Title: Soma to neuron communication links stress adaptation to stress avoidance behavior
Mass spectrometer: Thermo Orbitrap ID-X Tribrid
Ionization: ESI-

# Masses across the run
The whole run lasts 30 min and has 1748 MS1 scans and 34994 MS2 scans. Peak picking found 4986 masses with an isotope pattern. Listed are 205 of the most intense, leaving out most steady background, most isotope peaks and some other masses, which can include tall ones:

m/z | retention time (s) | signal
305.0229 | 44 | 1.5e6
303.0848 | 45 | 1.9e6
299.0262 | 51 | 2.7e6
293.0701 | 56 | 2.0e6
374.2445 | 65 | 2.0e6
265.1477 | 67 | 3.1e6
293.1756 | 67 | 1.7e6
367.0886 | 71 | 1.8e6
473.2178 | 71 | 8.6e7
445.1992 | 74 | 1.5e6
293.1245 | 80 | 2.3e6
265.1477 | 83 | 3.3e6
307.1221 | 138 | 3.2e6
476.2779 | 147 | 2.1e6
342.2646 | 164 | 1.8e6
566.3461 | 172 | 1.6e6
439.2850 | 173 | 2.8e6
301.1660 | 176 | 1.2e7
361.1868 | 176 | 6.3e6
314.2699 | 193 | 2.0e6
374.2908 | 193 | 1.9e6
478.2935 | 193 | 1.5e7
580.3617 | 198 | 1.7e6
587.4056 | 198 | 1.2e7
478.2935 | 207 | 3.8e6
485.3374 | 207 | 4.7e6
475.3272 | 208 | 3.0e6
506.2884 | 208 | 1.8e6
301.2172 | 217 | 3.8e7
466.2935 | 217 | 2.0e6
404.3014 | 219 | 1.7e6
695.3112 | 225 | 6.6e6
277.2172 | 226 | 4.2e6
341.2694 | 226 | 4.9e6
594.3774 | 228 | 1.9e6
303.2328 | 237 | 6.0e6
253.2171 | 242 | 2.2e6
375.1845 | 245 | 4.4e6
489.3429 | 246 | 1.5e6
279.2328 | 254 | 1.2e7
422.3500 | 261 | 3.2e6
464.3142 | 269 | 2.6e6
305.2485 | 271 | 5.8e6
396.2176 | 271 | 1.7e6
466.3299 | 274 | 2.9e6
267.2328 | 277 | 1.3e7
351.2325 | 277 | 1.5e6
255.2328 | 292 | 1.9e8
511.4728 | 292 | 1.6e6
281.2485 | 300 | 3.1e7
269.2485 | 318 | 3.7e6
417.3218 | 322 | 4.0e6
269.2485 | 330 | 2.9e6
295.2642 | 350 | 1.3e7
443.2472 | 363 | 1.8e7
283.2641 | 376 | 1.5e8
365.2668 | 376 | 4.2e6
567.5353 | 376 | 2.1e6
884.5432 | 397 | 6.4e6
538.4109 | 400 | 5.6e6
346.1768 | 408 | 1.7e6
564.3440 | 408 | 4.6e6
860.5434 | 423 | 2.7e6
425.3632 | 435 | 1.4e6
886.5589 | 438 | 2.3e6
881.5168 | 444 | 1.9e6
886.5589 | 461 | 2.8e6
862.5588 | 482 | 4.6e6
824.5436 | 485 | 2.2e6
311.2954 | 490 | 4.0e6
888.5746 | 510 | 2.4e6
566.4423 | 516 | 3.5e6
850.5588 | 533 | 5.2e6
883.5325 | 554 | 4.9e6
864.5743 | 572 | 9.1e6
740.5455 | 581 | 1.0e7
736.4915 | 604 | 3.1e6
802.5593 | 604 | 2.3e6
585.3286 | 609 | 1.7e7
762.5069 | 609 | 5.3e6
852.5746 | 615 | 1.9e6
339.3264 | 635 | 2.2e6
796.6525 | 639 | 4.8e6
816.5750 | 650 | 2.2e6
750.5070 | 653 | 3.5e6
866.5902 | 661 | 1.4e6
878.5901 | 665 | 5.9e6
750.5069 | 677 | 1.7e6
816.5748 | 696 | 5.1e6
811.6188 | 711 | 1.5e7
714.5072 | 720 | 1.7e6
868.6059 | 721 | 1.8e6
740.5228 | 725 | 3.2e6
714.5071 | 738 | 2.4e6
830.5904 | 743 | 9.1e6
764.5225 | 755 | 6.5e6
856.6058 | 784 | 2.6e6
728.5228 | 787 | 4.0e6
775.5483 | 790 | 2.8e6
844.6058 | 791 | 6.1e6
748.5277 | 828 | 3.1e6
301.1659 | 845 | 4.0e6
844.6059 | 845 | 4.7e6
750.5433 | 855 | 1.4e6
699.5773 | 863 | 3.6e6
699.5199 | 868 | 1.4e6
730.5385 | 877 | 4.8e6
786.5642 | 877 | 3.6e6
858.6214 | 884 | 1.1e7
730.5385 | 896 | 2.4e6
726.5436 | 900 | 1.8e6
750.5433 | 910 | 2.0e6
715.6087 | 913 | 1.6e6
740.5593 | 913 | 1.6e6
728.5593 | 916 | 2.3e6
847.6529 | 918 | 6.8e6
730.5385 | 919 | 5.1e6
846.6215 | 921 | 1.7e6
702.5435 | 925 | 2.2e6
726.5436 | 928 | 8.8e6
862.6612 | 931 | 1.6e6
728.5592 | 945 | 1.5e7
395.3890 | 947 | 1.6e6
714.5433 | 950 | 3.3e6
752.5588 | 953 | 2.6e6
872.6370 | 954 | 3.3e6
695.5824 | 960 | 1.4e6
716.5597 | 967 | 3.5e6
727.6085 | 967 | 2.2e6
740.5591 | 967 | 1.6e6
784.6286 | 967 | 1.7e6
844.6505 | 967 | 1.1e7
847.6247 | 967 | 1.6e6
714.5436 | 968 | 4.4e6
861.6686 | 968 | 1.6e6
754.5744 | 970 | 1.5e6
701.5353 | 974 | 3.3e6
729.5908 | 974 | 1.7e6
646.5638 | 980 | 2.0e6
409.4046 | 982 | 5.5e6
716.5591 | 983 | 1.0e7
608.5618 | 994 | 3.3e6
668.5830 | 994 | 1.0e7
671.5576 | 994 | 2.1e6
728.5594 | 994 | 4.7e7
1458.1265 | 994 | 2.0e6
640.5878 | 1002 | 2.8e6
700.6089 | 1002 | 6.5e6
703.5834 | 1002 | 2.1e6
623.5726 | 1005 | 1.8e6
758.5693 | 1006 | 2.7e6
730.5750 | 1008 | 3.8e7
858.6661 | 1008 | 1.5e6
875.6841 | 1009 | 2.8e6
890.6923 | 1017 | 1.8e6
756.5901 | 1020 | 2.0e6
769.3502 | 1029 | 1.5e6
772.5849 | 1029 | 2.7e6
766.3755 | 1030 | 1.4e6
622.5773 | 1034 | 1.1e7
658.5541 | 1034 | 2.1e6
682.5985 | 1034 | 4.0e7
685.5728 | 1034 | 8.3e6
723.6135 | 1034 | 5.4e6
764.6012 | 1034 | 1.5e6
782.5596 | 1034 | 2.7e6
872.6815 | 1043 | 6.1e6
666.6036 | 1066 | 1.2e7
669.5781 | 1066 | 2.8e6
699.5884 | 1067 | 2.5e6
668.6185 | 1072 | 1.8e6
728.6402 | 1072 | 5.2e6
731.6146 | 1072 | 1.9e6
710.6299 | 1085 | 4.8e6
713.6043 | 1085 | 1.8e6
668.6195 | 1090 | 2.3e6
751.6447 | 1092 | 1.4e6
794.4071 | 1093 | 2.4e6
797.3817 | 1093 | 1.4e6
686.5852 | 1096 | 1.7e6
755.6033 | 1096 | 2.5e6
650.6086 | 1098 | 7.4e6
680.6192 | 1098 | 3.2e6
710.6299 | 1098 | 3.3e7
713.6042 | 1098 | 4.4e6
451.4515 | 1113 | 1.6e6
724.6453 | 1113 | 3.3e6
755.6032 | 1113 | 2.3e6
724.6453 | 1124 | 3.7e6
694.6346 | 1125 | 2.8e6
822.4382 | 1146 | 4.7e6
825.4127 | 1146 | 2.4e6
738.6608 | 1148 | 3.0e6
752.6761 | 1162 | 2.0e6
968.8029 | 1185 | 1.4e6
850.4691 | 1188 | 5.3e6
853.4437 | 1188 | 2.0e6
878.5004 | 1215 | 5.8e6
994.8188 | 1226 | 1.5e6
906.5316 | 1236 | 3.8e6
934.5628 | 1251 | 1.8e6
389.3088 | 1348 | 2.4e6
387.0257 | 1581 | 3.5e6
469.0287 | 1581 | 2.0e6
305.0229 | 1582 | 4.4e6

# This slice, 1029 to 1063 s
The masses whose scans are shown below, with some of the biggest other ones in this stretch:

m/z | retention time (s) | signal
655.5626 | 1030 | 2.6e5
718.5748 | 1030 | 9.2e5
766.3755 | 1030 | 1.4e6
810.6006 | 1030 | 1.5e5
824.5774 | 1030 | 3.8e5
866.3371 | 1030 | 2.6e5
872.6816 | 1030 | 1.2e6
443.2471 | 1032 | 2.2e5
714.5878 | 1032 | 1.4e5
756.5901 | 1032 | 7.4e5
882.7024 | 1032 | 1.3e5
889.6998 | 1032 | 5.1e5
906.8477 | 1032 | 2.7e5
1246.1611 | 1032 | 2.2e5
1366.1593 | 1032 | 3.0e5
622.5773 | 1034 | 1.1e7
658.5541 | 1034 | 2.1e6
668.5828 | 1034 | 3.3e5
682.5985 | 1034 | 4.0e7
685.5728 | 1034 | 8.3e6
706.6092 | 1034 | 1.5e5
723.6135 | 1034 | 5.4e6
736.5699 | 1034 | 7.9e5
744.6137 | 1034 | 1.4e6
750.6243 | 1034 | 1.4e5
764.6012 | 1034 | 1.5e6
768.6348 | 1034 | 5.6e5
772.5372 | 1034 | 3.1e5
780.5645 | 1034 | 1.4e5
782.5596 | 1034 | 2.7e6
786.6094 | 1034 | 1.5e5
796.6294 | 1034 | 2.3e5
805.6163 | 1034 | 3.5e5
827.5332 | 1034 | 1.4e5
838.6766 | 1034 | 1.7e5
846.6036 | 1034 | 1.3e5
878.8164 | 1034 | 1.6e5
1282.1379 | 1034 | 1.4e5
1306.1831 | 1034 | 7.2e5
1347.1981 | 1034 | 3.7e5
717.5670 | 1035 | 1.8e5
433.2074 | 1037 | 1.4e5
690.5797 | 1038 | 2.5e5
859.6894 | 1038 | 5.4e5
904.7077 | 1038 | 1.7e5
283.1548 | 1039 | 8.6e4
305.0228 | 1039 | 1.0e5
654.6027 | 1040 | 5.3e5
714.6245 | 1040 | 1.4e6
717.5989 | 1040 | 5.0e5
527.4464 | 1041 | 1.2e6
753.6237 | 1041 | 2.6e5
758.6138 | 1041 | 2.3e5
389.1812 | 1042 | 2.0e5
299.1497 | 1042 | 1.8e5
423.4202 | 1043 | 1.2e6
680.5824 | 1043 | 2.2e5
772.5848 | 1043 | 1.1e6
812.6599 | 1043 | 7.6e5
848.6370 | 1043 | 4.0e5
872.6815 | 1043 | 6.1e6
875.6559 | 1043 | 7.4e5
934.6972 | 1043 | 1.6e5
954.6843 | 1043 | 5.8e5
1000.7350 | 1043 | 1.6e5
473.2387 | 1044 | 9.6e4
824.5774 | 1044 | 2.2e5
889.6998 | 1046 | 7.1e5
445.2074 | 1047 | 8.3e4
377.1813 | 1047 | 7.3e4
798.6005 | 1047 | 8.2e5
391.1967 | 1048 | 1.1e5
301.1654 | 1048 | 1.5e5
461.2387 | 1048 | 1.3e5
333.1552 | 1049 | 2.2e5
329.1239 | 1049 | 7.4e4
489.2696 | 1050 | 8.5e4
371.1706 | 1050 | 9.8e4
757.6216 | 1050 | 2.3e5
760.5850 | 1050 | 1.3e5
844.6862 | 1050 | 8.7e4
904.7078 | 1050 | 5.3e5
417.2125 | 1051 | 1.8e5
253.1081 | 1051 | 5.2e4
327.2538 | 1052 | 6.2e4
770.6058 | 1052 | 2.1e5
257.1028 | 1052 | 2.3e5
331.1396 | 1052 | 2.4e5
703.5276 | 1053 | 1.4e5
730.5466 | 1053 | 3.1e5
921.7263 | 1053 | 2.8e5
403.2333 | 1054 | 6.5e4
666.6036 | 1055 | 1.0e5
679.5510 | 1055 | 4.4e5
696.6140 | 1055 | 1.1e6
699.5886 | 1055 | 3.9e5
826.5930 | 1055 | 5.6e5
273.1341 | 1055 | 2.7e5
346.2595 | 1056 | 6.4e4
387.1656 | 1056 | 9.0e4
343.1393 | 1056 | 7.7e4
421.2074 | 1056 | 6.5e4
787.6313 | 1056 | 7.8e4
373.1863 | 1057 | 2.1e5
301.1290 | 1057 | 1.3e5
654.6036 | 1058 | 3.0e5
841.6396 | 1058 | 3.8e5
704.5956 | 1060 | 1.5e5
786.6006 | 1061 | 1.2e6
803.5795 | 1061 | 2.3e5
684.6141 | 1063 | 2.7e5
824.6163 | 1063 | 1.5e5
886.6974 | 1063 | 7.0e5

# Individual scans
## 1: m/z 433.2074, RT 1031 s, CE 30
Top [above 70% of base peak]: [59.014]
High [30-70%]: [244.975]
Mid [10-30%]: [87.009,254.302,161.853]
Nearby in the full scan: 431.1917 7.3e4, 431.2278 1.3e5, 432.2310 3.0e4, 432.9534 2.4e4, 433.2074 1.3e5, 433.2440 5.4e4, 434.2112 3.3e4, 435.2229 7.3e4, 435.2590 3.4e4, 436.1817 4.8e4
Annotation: Tentative composition C20H33O10-.
Peak formulas, by exact mass: m/z 87.009 C3H3O3-; m/z 59.014 C2H3O2-

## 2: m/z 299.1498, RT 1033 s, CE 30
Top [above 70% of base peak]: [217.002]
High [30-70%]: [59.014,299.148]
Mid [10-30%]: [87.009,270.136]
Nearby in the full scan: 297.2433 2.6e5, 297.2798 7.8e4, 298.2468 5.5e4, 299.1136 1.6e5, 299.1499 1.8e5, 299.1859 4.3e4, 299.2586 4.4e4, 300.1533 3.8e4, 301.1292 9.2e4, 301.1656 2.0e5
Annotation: Tentative composition C15H23O6-. A better scan would help confirm this. The spectrum may be mixed.

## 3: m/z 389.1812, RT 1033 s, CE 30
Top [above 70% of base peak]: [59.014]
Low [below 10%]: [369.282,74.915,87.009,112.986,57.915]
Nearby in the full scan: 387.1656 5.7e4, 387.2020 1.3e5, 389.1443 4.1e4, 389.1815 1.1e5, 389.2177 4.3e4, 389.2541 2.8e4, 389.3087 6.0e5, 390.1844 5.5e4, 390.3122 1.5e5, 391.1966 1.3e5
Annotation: No confident match or formula. The spectrum may be mixed.

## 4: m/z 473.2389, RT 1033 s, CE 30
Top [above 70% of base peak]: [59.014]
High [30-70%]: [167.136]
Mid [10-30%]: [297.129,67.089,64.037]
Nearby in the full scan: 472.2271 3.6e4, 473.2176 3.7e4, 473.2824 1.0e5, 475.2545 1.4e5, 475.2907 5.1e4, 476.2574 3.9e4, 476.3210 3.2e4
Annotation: Tentative composition C23H37O10-. A better scan would help confirm this.

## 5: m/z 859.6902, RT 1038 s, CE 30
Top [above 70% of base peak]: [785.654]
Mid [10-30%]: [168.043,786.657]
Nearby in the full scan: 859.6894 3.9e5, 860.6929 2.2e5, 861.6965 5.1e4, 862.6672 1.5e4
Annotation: [M+CH3COO]- of SM 41:1;O2, C46H93N2O6P.
Peak formulas, by exact mass: m/z 785.654 C45H90N2O6P-; m/z 168.043 C4H11NO4P-

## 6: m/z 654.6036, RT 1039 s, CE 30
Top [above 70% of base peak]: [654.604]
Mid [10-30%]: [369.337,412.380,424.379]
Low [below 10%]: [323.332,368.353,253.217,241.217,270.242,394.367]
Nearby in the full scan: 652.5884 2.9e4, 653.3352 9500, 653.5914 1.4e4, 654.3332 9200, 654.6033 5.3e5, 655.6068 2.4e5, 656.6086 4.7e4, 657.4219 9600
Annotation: C40H80NO5-; most likely C40H81NO5 as [M-H]-. No structure assigned. Likely class: Sphingolipids.
Peak formulas, by exact mass: m/z 654.604 C40H80NO5- precursor; m/z 424.379 C26H50NO3-; m/z 412.380 C25H50NO3-; m/z 369.337 C23H45O3-; m/z 368.353 C23H46NO2-; m/z 323.332 C22H43O-; m/z 253.217 C16H29O2-; m/z 241.217 C15H29O2-

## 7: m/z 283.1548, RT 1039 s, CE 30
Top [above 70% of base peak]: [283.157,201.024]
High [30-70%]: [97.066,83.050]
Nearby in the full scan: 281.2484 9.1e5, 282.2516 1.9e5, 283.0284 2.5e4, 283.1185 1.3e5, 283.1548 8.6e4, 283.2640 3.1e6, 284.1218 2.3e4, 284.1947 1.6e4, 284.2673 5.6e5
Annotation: Tentative composition C15H23O5-. The spectrum may be mixed.
Peak formulas, by exact mass: m/z 283.157 C15H23O5- precursor; m/z 97.066 C6H9O-; m/z 83.050 C5H7O-

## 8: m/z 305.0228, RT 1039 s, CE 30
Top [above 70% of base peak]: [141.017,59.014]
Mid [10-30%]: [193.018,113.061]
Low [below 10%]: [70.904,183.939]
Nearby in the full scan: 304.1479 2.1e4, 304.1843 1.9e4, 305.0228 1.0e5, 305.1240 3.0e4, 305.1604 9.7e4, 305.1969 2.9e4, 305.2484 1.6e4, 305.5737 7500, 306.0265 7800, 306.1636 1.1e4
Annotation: Reads as salt cluster ion (C8H12O8Na3-). The spectrum may be mixed.

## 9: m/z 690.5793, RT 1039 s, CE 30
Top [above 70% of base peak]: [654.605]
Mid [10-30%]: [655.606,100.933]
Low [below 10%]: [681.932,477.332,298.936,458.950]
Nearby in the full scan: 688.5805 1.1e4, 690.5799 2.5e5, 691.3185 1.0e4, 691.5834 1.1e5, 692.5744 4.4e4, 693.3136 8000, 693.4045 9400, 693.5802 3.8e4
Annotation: Elutes with scan 6, and the two masses fit one molecule, C40H81NO5, as [M-H]- there and [M+Cl]- here. [M+Cl]- of Cer 40:0;O4, C40H81NO5. This ion alone may not settle the call.
Peak formulas, by exact mass: m/z 654.605 C40H80NO5-

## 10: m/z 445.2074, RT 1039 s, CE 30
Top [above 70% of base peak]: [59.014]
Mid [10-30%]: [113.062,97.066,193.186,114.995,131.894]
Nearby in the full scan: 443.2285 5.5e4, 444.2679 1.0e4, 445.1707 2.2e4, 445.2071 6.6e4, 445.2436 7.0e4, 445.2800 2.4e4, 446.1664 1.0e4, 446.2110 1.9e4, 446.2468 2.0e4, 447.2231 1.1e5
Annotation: Tentative composition C21H33O10-. The spectrum may be mixed.
Peak formulas, by exact mass: m/z 113.062 C6H9O2-; m/z 97.066 C6H9O-; m/z 59.014 C2H3O2-

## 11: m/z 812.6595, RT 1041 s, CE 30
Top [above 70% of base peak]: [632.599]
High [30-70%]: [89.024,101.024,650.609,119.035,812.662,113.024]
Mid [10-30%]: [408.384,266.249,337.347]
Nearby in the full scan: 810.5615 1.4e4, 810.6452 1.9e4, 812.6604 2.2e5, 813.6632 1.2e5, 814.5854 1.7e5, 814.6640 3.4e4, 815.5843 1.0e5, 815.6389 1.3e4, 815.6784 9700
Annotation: [M-H]- of HexCer 41:1;O3, C47H91NO9.
Peak formulas, by exact mass: m/z 812.662 C47H90NO9- precursor; m/z 650.609 C41H80NO4-; m/z 632.599 C41H78NO3-; m/z 408.384 C26H50NO2-; m/z 337.347 C23H45O-; m/z 266.249 C17H32NO-; m/z 119.035 C4H7O4-; m/z 113.024 C5H5O3-; m/z 101.024 C4H5O3-; m/z 89.024 C3H5O3-

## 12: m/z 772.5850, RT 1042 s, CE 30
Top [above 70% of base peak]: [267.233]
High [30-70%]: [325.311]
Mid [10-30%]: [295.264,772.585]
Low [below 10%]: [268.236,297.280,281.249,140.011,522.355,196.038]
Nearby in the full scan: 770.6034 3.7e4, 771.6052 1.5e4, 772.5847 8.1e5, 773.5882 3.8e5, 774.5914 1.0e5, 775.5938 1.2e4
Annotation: Level 3: PE 17:1_21:0 | C43H84NO8P | [M-H]-.
Peak formulas, by exact mass: m/z 772.585 C43H83NO8P- precursor; m/z 325.311 C21H41O2-; m/z 297.280 C19H37O2-; m/z 295.264 C19H35O2-; m/z 281.249 C18H33O2-; m/z 267.233 C17H31O2-

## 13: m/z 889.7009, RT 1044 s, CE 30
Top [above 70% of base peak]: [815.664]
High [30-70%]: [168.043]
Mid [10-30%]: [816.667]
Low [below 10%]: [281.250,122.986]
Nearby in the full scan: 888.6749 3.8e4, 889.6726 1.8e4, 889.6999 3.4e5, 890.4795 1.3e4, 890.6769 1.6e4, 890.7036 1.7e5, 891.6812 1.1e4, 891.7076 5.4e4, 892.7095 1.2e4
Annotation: [M+CH3COO]- of SM 42:1;O3, C47H95N2O7P.
Peak formulas, by exact mass: m/z 815.664 C46H92N2O7P-; m/z 168.043 C4H11NO4P-

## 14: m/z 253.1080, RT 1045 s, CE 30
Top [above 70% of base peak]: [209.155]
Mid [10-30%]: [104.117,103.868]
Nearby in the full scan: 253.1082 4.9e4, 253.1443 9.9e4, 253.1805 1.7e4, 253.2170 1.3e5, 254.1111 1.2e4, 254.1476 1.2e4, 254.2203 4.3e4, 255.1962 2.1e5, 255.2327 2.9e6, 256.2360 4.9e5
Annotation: Ion formula C13H17O5-; adduct and structure open. May be an in-source fragment. The spectrum may be mixed.

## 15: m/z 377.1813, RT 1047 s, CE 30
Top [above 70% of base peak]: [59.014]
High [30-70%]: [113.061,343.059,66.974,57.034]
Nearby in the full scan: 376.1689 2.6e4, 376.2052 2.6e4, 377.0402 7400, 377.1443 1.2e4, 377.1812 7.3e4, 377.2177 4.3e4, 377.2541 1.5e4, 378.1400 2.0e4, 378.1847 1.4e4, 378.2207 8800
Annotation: Ion formula C17H29O9-; adduct and structure open.
Peak formulas, by exact mass: m/z 113.061 C6H9O2-; m/z 59.014 C2H3O2-; m/z 57.034 C3H5O-

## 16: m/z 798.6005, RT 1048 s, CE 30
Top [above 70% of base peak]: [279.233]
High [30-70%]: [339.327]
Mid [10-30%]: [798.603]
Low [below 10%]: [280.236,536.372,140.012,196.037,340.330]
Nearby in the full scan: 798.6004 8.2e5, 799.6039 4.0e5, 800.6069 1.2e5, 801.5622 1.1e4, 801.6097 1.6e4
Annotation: phosphatidylethanolamine; PE 18:2_22:0; C45H86NO8P; [M-H]-. Double-bond positions are not determined.
Peak formulas, by exact mass: m/z 798.603 C45H85NO8P- precursor; m/z 536.372 C27H55NO7P-; m/z 339.327 C22H43O2-; m/z 279.233 C18H31O2-

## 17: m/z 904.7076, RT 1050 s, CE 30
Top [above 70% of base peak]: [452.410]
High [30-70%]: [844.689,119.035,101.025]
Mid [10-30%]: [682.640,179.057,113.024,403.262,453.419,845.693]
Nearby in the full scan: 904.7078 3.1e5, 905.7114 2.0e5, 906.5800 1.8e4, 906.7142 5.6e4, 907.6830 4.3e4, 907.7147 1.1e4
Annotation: C50H98NO12-; most likely C48H95NO10 as [M+CH3COO]-. No structure assigned.
Peak formulas, by exact mass: m/z 844.689 C48H94NO10-; m/z 452.410 C28H54NO3-; m/z 179.057 C6H11O6-; m/z 119.035 C4H7O4-; m/z 113.024 C5H5O3-; m/z 101.025 C4H5O3-

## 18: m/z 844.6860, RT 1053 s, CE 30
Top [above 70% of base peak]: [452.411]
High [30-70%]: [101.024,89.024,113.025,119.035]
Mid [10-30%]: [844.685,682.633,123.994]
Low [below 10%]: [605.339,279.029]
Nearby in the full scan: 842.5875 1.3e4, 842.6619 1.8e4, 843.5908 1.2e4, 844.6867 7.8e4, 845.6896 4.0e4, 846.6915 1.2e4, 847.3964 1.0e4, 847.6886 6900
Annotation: Appears at about the same time as scan 17, and together they fit one molecule, C48H95NO10, as [M+CH3COO]- there and [M-H]- here. That would make the ion C48H94NO10-.
Peak formulas, by exact mass: m/z 844.685 C48H94NO10- precursor; m/z 452.411 C28H54NO3-; m/z 119.035 C4H7O4-; m/z 113.025 C5H5O3-; m/z 101.024 C4H5O3-; m/z 89.024 C3H5O3-

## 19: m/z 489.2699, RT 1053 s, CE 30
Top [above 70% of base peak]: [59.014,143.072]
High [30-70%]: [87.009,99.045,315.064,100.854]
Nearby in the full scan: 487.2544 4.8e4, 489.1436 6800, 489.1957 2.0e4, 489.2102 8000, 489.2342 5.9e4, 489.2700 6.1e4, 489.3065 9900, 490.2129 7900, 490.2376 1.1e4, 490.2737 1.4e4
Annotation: Ion formula C24H41O10-; adduct and structure open.
Peak formulas, by exact mass: m/z 143.072 C7H11O3-; m/z 99.045 C5H7O2-; m/z 87.009 C3H3O3-; m/z 59.014 C2H3O2-

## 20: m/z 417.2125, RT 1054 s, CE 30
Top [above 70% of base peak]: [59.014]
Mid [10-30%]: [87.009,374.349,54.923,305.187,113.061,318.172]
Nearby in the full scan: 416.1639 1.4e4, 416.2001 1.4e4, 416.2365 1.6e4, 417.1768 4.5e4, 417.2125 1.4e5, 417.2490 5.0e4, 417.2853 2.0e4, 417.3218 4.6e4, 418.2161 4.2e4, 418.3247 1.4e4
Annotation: Ion formula C20H33O9-; adduct and structure open.
Peak formulas, by exact mass: m/z 113.061 C6H9O2-; m/z 87.009 C3H3O3-; m/z 59.014 C2H3O2-

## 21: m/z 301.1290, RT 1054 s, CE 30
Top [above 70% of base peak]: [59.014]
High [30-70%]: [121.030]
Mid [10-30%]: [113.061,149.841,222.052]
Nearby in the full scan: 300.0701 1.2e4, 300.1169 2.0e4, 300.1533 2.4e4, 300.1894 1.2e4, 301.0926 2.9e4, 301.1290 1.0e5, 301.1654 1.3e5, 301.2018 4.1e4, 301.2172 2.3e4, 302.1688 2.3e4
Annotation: Ion formula C14H21O7-; adduct and structure open.
Peak formulas, by exact mass: m/z 121.030 C7H5O2-; m/z 113.061 C6H9O2-; m/z 59.014 C2H3O2-

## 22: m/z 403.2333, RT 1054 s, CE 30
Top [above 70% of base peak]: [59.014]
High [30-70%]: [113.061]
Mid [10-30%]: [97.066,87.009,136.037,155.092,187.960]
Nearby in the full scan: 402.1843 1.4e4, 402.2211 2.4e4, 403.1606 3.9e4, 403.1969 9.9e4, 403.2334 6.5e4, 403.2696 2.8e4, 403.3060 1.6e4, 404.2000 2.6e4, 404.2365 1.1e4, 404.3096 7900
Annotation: Ion formula C20H35O8-; adduct and structure open.
Peak formulas, by exact mass: m/z 113.061 C6H9O2-; m/z 97.066 C6H9O-; m/z 87.009 C3H3O3-; m/z 59.014 C2H3O2-

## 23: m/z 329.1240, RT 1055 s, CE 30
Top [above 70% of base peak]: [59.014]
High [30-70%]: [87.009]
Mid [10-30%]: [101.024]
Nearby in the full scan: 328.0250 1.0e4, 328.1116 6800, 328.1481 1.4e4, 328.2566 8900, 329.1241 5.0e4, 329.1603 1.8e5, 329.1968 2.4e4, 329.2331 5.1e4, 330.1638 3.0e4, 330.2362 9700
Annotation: Ion formula C15H21O8-; adduct and structure open.
Peak formulas, by exact mass: m/z 101.024 C4H5O3-; m/z 87.009 C3H3O3-; m/z 59.014 C2H3O2-

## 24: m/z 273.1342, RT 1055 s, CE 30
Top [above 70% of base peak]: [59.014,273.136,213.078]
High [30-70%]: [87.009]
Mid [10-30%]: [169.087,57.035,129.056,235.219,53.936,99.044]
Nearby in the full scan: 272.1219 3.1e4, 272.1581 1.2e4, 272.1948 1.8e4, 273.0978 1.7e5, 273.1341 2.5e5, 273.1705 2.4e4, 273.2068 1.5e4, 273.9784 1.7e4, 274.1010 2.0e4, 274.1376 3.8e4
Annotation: Ion formula C13H21O6-; adduct and structure open.
Peak formulas, by exact mass: m/z 273.136 C13H21O6- precursor; m/z 169.087 C9H13O3-; m/z 129.056 C6H9O3-; m/z 99.044 C5H7O2-; m/z 87.009 C3H3O3-; m/z 59.014 C2H3O2-; m/z 57.035 C3H5O-

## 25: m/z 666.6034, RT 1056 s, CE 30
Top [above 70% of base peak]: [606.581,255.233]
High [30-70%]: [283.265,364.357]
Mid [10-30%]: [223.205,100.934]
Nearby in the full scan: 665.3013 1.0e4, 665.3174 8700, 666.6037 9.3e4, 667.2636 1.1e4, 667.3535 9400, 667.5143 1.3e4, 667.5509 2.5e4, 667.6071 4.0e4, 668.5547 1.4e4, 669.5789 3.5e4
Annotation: [M+CH3COO]- of Cer 39:1;O2, C39H77NO3.
Peak formulas, by exact mass: m/z 606.581 C39H76NO3-; m/z 364.357 C24H46NO-; m/z 283.265 C18H35O2-; m/z 255.233 C16H31O2-

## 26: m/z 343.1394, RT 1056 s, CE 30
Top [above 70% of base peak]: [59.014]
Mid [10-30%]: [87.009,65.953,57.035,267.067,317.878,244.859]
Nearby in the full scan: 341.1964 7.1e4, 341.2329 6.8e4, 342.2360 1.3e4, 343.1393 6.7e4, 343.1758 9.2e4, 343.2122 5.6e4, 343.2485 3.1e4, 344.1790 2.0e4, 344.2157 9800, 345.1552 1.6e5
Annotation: Ion formula C16H23O8-; adduct and structure open.
Peak formulas, by exact mass: m/z 87.009 C3H3O3-; m/z 59.014 C2H3O2-; m/z 57.035 C3H5O-

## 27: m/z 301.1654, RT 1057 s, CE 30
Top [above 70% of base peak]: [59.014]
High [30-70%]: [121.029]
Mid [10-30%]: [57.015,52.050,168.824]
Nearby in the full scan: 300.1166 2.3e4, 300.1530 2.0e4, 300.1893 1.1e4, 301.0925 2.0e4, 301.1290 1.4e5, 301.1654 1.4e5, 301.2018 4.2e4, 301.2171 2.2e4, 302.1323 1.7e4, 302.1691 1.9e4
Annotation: Ion formula C15H25O6-; adduct and structure open.
Peak formulas, by exact mass: m/z 121.029 C7H5O2-; m/z 59.014 C2H3O2-

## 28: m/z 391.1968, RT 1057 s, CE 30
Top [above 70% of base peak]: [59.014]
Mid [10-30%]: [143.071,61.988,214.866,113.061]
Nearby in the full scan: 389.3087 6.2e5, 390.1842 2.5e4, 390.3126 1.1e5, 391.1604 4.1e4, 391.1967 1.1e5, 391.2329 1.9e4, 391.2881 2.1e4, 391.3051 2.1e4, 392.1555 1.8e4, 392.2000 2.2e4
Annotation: Ion formula C18H31O9-; adduct and structure open.
Peak formulas, by exact mass: m/z 143.071 C7H11O3-; m/z 113.061 C6H9O2-; m/z 59.014 C2H3O2-

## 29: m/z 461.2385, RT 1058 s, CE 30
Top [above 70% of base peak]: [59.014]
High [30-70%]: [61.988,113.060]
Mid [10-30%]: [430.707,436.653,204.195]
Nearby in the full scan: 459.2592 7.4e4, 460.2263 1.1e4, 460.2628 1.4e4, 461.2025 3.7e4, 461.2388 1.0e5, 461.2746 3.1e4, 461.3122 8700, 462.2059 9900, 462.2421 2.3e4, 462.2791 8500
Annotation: Ion formula C22H37O10-; adduct and structure open.
Peak formulas, by exact mass: m/z 113.060 C6H9O2-; m/z 59.014 C2H3O2-

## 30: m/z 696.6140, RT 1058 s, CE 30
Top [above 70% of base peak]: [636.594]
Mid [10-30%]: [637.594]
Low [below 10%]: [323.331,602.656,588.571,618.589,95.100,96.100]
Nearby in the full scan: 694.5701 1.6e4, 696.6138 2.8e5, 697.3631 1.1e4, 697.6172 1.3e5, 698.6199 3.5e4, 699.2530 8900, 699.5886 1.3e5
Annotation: Ion formula C42H82NO6-; adduct and structure open.
Peak formulas, by exact mass: m/z 636.594 C40H78NO4-; m/z 588.571 C39H74NO2-; m/z 323.331 C22H43O-

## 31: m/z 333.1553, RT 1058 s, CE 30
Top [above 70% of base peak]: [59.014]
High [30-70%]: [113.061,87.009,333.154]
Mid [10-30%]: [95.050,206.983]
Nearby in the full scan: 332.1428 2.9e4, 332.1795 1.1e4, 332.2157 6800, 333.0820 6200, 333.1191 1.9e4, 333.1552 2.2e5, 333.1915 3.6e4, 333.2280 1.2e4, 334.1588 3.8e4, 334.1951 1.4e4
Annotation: Ion formula C15H25O8-; adduct and structure open.
Peak formulas, by exact mass: m/z 333.154 C15H25O8- precursor; m/z 113.061 C6H9O2-; m/z 95.050 C6H7O-; m/z 87.009 C3H3O3-; m/z 59.014 C2H3O2-

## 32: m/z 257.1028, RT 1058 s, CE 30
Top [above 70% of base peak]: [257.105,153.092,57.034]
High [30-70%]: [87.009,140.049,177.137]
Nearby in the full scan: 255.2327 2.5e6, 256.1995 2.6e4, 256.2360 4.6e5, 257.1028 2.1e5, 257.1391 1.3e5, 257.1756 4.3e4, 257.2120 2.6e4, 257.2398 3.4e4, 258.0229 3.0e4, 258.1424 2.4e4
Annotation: Ion formula C12H17O6-; adduct and structure open.
Peak formulas, by exact mass: m/z 257.105 C12H17O6- precursor; m/z 153.092 C9H13O2-; m/z 87.009 C3H3O3-; m/z 57.034 C3H5O-

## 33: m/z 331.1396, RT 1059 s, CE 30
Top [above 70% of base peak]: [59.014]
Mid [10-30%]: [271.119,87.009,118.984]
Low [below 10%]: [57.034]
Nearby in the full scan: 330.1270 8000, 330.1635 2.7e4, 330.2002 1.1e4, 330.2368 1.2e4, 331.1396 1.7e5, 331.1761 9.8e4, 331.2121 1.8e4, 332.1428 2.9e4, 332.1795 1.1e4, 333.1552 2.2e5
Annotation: Ion formula C15H23O8-; adduct and structure open.
Peak formulas, by exact mass: m/z 271.119 C13H19O6-; m/z 87.009 C3H3O3-; m/z 59.014 C2H3O2-; m/z 57.034 C3H5O-

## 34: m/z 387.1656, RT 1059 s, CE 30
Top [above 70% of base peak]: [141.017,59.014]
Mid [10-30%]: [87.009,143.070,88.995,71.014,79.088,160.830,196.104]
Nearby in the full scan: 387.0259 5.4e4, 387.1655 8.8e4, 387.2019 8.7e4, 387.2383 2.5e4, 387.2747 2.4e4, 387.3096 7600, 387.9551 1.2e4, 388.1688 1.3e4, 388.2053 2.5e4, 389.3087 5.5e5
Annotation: Tentative composition C18H27O9-. A better scan would help confirm this. The spectrum may be mixed.

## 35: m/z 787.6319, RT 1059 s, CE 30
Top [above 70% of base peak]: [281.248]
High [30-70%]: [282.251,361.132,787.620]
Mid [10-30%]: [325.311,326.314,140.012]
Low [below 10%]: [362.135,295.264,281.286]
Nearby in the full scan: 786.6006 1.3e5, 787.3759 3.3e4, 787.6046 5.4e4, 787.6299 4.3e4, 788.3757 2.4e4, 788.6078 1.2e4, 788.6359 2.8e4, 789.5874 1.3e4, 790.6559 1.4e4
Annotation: Tentatively the lipid PE-Cer 42:1;O3 (C44H89N2O7P, [M-H]-). The spectrum may be mixed.
Peak formulas, by exact mass: m/z 325.311 C21H41O2-; m/z 295.264 C19H35O2-; m/z 281.248 C18H33O2-; m/z 140.012 C2H7NO4P-

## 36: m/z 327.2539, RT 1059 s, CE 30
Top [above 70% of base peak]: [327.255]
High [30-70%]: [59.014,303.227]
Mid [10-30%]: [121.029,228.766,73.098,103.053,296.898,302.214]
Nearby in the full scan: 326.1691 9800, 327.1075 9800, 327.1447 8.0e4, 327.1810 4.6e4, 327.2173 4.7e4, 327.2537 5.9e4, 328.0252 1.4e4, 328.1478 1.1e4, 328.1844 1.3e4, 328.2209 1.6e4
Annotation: Tentative composition C19H35O4-. The spectrum may be mixed.

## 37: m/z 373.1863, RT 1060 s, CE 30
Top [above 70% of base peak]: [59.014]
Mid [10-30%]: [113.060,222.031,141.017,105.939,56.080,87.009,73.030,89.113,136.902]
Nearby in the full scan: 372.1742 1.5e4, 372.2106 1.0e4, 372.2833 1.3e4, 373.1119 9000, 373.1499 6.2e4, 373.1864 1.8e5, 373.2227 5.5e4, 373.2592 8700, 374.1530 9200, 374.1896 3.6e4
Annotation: Tentative composition C18H29O8-.
Peak formulas, by exact mass: m/z 113.060 C6H9O2-; m/z 87.009 C3H3O3-; m/z 73.030 C3H5O2-; m/z 59.014 C2H3O2-

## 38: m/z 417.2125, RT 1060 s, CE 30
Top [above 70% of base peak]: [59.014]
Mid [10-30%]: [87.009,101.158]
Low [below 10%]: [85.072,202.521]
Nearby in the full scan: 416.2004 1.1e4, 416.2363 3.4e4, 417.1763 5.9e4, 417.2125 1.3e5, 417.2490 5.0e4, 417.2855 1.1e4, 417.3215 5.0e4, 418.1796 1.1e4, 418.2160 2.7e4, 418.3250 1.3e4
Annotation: Ion formula C20H33O9-; adduct and structure open. The spectrum may be mixed.
Peak formulas, by exact mass: m/z 87.009 C3H3O3-; m/z 59.014 C2H3O2-

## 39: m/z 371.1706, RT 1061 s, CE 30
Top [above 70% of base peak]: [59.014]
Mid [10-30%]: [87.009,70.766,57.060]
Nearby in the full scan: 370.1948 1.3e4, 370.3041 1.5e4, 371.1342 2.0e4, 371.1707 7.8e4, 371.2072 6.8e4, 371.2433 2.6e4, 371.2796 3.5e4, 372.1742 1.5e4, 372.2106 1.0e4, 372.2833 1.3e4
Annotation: Ion formula C18H27O8-; adduct and structure open. The spectrum may be mixed.
Peak formulas, by exact mass: m/z 87.009 C3H3O3-; m/z 59.014 C2H3O2-

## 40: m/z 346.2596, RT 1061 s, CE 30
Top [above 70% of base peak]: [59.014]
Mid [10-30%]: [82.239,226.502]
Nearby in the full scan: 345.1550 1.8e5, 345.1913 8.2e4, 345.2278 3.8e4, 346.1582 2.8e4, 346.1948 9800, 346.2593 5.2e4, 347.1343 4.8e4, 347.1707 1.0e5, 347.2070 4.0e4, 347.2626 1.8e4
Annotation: Ion formula C18H36NO5-; adduct and structure open. A better scan would help confirm this.
Peak formulas, by exact mass: m/z 59.014 C2H3O2-

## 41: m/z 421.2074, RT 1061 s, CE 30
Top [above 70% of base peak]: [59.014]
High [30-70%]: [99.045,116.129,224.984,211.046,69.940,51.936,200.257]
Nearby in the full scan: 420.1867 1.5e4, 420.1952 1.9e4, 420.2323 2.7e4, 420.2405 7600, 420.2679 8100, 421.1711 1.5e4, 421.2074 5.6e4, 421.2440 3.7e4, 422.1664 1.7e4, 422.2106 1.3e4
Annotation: Tentative composition C19H33O10-. This ion alone may not settle the call. Some main peaks are unassigned, so the spectrum may be mixed.

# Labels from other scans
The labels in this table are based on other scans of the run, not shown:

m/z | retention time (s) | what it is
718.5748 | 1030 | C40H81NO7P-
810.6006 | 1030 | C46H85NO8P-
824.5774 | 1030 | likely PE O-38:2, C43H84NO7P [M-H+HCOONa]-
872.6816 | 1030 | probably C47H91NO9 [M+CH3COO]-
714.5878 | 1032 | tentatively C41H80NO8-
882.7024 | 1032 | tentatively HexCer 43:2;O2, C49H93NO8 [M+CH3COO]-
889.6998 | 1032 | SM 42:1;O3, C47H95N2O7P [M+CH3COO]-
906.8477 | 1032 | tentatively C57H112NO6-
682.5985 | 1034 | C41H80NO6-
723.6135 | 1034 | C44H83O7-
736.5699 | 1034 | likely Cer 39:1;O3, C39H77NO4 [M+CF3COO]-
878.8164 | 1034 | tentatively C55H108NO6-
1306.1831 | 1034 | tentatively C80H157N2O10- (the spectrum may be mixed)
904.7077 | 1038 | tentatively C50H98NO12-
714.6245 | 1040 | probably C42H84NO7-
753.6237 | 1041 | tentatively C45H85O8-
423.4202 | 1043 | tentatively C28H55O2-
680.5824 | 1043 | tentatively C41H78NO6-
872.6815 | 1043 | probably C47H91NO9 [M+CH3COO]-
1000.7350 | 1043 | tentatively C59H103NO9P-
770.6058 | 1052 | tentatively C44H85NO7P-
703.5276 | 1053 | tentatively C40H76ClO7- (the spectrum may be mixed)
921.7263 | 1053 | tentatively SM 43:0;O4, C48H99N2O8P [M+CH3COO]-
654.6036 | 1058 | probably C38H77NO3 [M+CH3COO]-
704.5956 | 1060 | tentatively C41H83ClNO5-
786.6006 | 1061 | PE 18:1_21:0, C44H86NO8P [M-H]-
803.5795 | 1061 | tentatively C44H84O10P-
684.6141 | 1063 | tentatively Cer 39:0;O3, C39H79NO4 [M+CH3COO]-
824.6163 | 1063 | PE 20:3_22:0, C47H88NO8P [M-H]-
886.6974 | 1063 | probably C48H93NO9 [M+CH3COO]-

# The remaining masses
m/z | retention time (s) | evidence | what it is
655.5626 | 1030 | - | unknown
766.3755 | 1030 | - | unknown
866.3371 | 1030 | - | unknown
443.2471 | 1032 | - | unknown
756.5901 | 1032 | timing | probably [M-H]- of the molecule that gives 824.5774 (likely PE O-38:2)
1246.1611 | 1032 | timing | probably [2M-H]- of the molecule that gives 736.5699 (likely Cer 39:1;O3)
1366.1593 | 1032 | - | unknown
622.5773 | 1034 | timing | probably [M-H]- of the molecule that gives 736.5699 (likely Cer 39:1;O3)
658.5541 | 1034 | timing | probably [M+Cl]- of the molecule that gives 736.5699 (likely Cer 39:1;O3)
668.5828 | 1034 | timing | probably [M+HCOO]- of the molecule that gives 736.5699 (likely Cer 39:1;O3)
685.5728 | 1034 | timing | probably [M+NO3]- of the molecule that gives 736.5699 (likely Cer 39:1;O3)
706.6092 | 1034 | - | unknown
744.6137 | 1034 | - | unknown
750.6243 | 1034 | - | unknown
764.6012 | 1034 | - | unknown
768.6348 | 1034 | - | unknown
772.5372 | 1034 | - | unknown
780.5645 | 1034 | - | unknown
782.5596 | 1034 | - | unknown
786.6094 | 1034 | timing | probably [M+NO3]- of the molecule that gives 723.6135 (C44H84O7)
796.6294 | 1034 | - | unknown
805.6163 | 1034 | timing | probably [M-H+CH3COONa]- of the molecule that gives 723.6135 (C44H84O7)
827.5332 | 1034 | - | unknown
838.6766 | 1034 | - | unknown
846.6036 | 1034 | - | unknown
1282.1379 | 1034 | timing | probably [M+Cl]- of the molecule that gives 1306.1831 (tentatively C78H154N2O8)
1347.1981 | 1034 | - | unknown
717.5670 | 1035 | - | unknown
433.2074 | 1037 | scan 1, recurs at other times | tentatively C20H33O10- (perhaps background, or a peak's tail)
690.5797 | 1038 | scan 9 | likely Cer 40:0;O4, C40H81NO5 [M+Cl]-
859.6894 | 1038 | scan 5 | SM 41:1;O2, C46H93N2O6P [M+CH3COO]-
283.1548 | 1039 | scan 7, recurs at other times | tentatively C15H23O5- (the spectrum may be mixed) (perhaps background, or a peak's tail)
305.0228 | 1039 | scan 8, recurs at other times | probably a salt cluster ion (perhaps background, or a peak's tail)
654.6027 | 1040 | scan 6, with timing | probably [M-H]- of the molecule that gives 690.5797 (likely Cer 40:0;O4)
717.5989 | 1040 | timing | probably [M+NO3]- of the molecule that gives 690.5797 (likely Cer 40:0;O4)
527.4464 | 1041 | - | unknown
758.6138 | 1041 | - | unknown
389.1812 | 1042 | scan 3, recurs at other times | unknown (perhaps background, or a peak's tail)
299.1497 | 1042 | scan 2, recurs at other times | tentatively C15H23O6- (the spectrum may be mixed) (perhaps background, or a peak's tail)
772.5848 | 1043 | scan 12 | PE 17:1_21:0, C43H84NO8P [M-H]-
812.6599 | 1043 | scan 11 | HexCer 41:1;O3, C47H91NO9 [M-H]-
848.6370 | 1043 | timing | probably [M+Cl]- of the molecule that gives 812.6599 (HexCer 41:1;O3)
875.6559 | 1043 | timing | probably [M+NO3]- of the molecule that gives 812.6599 (HexCer 41:1;O3)
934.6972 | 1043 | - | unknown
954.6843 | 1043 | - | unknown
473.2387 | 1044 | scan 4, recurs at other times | tentatively C23H37O10- (perhaps background, or a peak's tail)
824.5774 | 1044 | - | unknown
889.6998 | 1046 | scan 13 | SM 42:1;O3, C47H95N2O7P [M+CH3COO]-
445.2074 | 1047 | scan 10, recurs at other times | tentatively C21H33O10- (the spectrum may be mixed) (perhaps background, or a peak's tail)
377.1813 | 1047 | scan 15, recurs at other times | C17H29O9- (perhaps background, or a peak's tail)
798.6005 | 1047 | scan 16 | PE 18:2_22:0, C45H86NO8P [M-H]-
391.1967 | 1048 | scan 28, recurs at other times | C18H31O9- (perhaps background, or a peak's tail)
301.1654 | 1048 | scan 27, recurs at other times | C15H25O6- (perhaps background, or a peak's tail)
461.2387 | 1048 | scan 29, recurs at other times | C22H37O10- (perhaps background, or a peak's tail)
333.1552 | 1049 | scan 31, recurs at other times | C15H25O8- (perhaps background, or a peak's tail)
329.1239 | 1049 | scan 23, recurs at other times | C15H21O8- (perhaps background, or a peak's tail)
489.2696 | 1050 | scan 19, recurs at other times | C24H41O10- (perhaps background, or a peak's tail)
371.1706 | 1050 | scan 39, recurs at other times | C18H27O8- (the spectrum may be mixed) (perhaps background, or a peak's tail)
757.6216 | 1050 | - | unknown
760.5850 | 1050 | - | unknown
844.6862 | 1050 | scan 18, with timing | probably [M-H]- of the molecule that gives 904.7078 (C48H95NO10)
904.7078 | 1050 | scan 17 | probably C48H95NO10 [M+CH3COO]-
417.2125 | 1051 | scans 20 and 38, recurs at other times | C20H33O9- (perhaps background, or a peak's tail)
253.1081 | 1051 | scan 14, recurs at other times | probably C13H17O5- (the spectrum may be mixed) (perhaps background, or a peak's tail)
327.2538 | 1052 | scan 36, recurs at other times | tentatively C19H35O4- (the spectrum may be mixed) (perhaps background, or a peak's tail)
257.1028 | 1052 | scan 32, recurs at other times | C12H17O6- (perhaps background, or a peak's tail)
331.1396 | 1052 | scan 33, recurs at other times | C15H23O8- (perhaps background, or a peak's tail)
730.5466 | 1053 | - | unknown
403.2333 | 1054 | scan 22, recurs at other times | C20H35O8- (perhaps background, or a peak's tail)
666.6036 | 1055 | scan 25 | Cer 39:1;O2, C39H77NO3 [M+CH3COO]-
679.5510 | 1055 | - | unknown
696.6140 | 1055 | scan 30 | C42H82NO6-
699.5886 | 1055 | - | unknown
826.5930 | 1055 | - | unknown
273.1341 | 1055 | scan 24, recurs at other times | C13H21O6- (perhaps background, or a peak's tail)
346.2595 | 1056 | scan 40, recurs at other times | probably C18H36NO5- (perhaps background, or a peak's tail)
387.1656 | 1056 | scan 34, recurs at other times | tentatively C18H27O9- (the spectrum may be mixed) (perhaps background, or a peak's tail)
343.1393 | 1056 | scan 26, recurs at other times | C16H23O8- (perhaps background, or a peak's tail)
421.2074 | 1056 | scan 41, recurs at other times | tentatively C19H33O10- (the spectrum may be mixed) (perhaps background, or a peak's tail)
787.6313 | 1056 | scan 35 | tentatively PE-Cer 42:1;O3, C44H89N2O7P [M-H]- (the spectrum may be mixed)
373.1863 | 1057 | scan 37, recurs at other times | tentatively C18H29O8- (perhaps background, or a peak's tail)
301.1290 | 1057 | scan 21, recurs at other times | C14H21O7- (perhaps background, or a peak's tail)
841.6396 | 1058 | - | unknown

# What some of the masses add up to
- At 1030 s, 2 masses probably come from one molecule, likely PE O-38:2 (C43H84NO7P): 824.5774 [M-H+HCOONa]- and 756.5901 [M-H]-.
- At 1034 s, 6 masses probably come from one molecule, likely Cer 39:1;O3 (C39H77NO4): 736.5699 [M+CF3COO]-, 622.5773 [M-H]-, 668.5828 [M+HCOO]-, 658.5541 [M+Cl]-, 685.5728 [M+NO3]- and 1246.1611 [2M-H]-.
- At 1034 s, 3 masses probably come from one molecule, C44H84O7: 723.6135 [M-H]-, 786.6094 [M+NO3]- and 805.6163 [M-H+CH3COONa]-.
- At 1034 s, 2 masses probably come from one molecule, C78H154N2O8: 1306.1831 [M+CH3COO]- and 1282.1379 [M+Cl]-.
- At 1038 s, 3 masses probably come from one molecule, likely Cer 40:0;O4 (C40H81NO5): 690.5797 [M+Cl]-, 654.6027 [M-H]- and 717.5989 [M+NO3]-.
- At 1043 s, 3 masses probably come from one molecule, HexCer 41:1;O3 (C47H91NO9): 812.6599 [M-H]-, 848.6370 [M+Cl]- and 875.6559 [M+NO3]-.
- At 1050 s, 2 masses probably come from one molecule, C48H95NO10: 904.7078 [M+CH3COO]- and 844.6862 [M-H]-.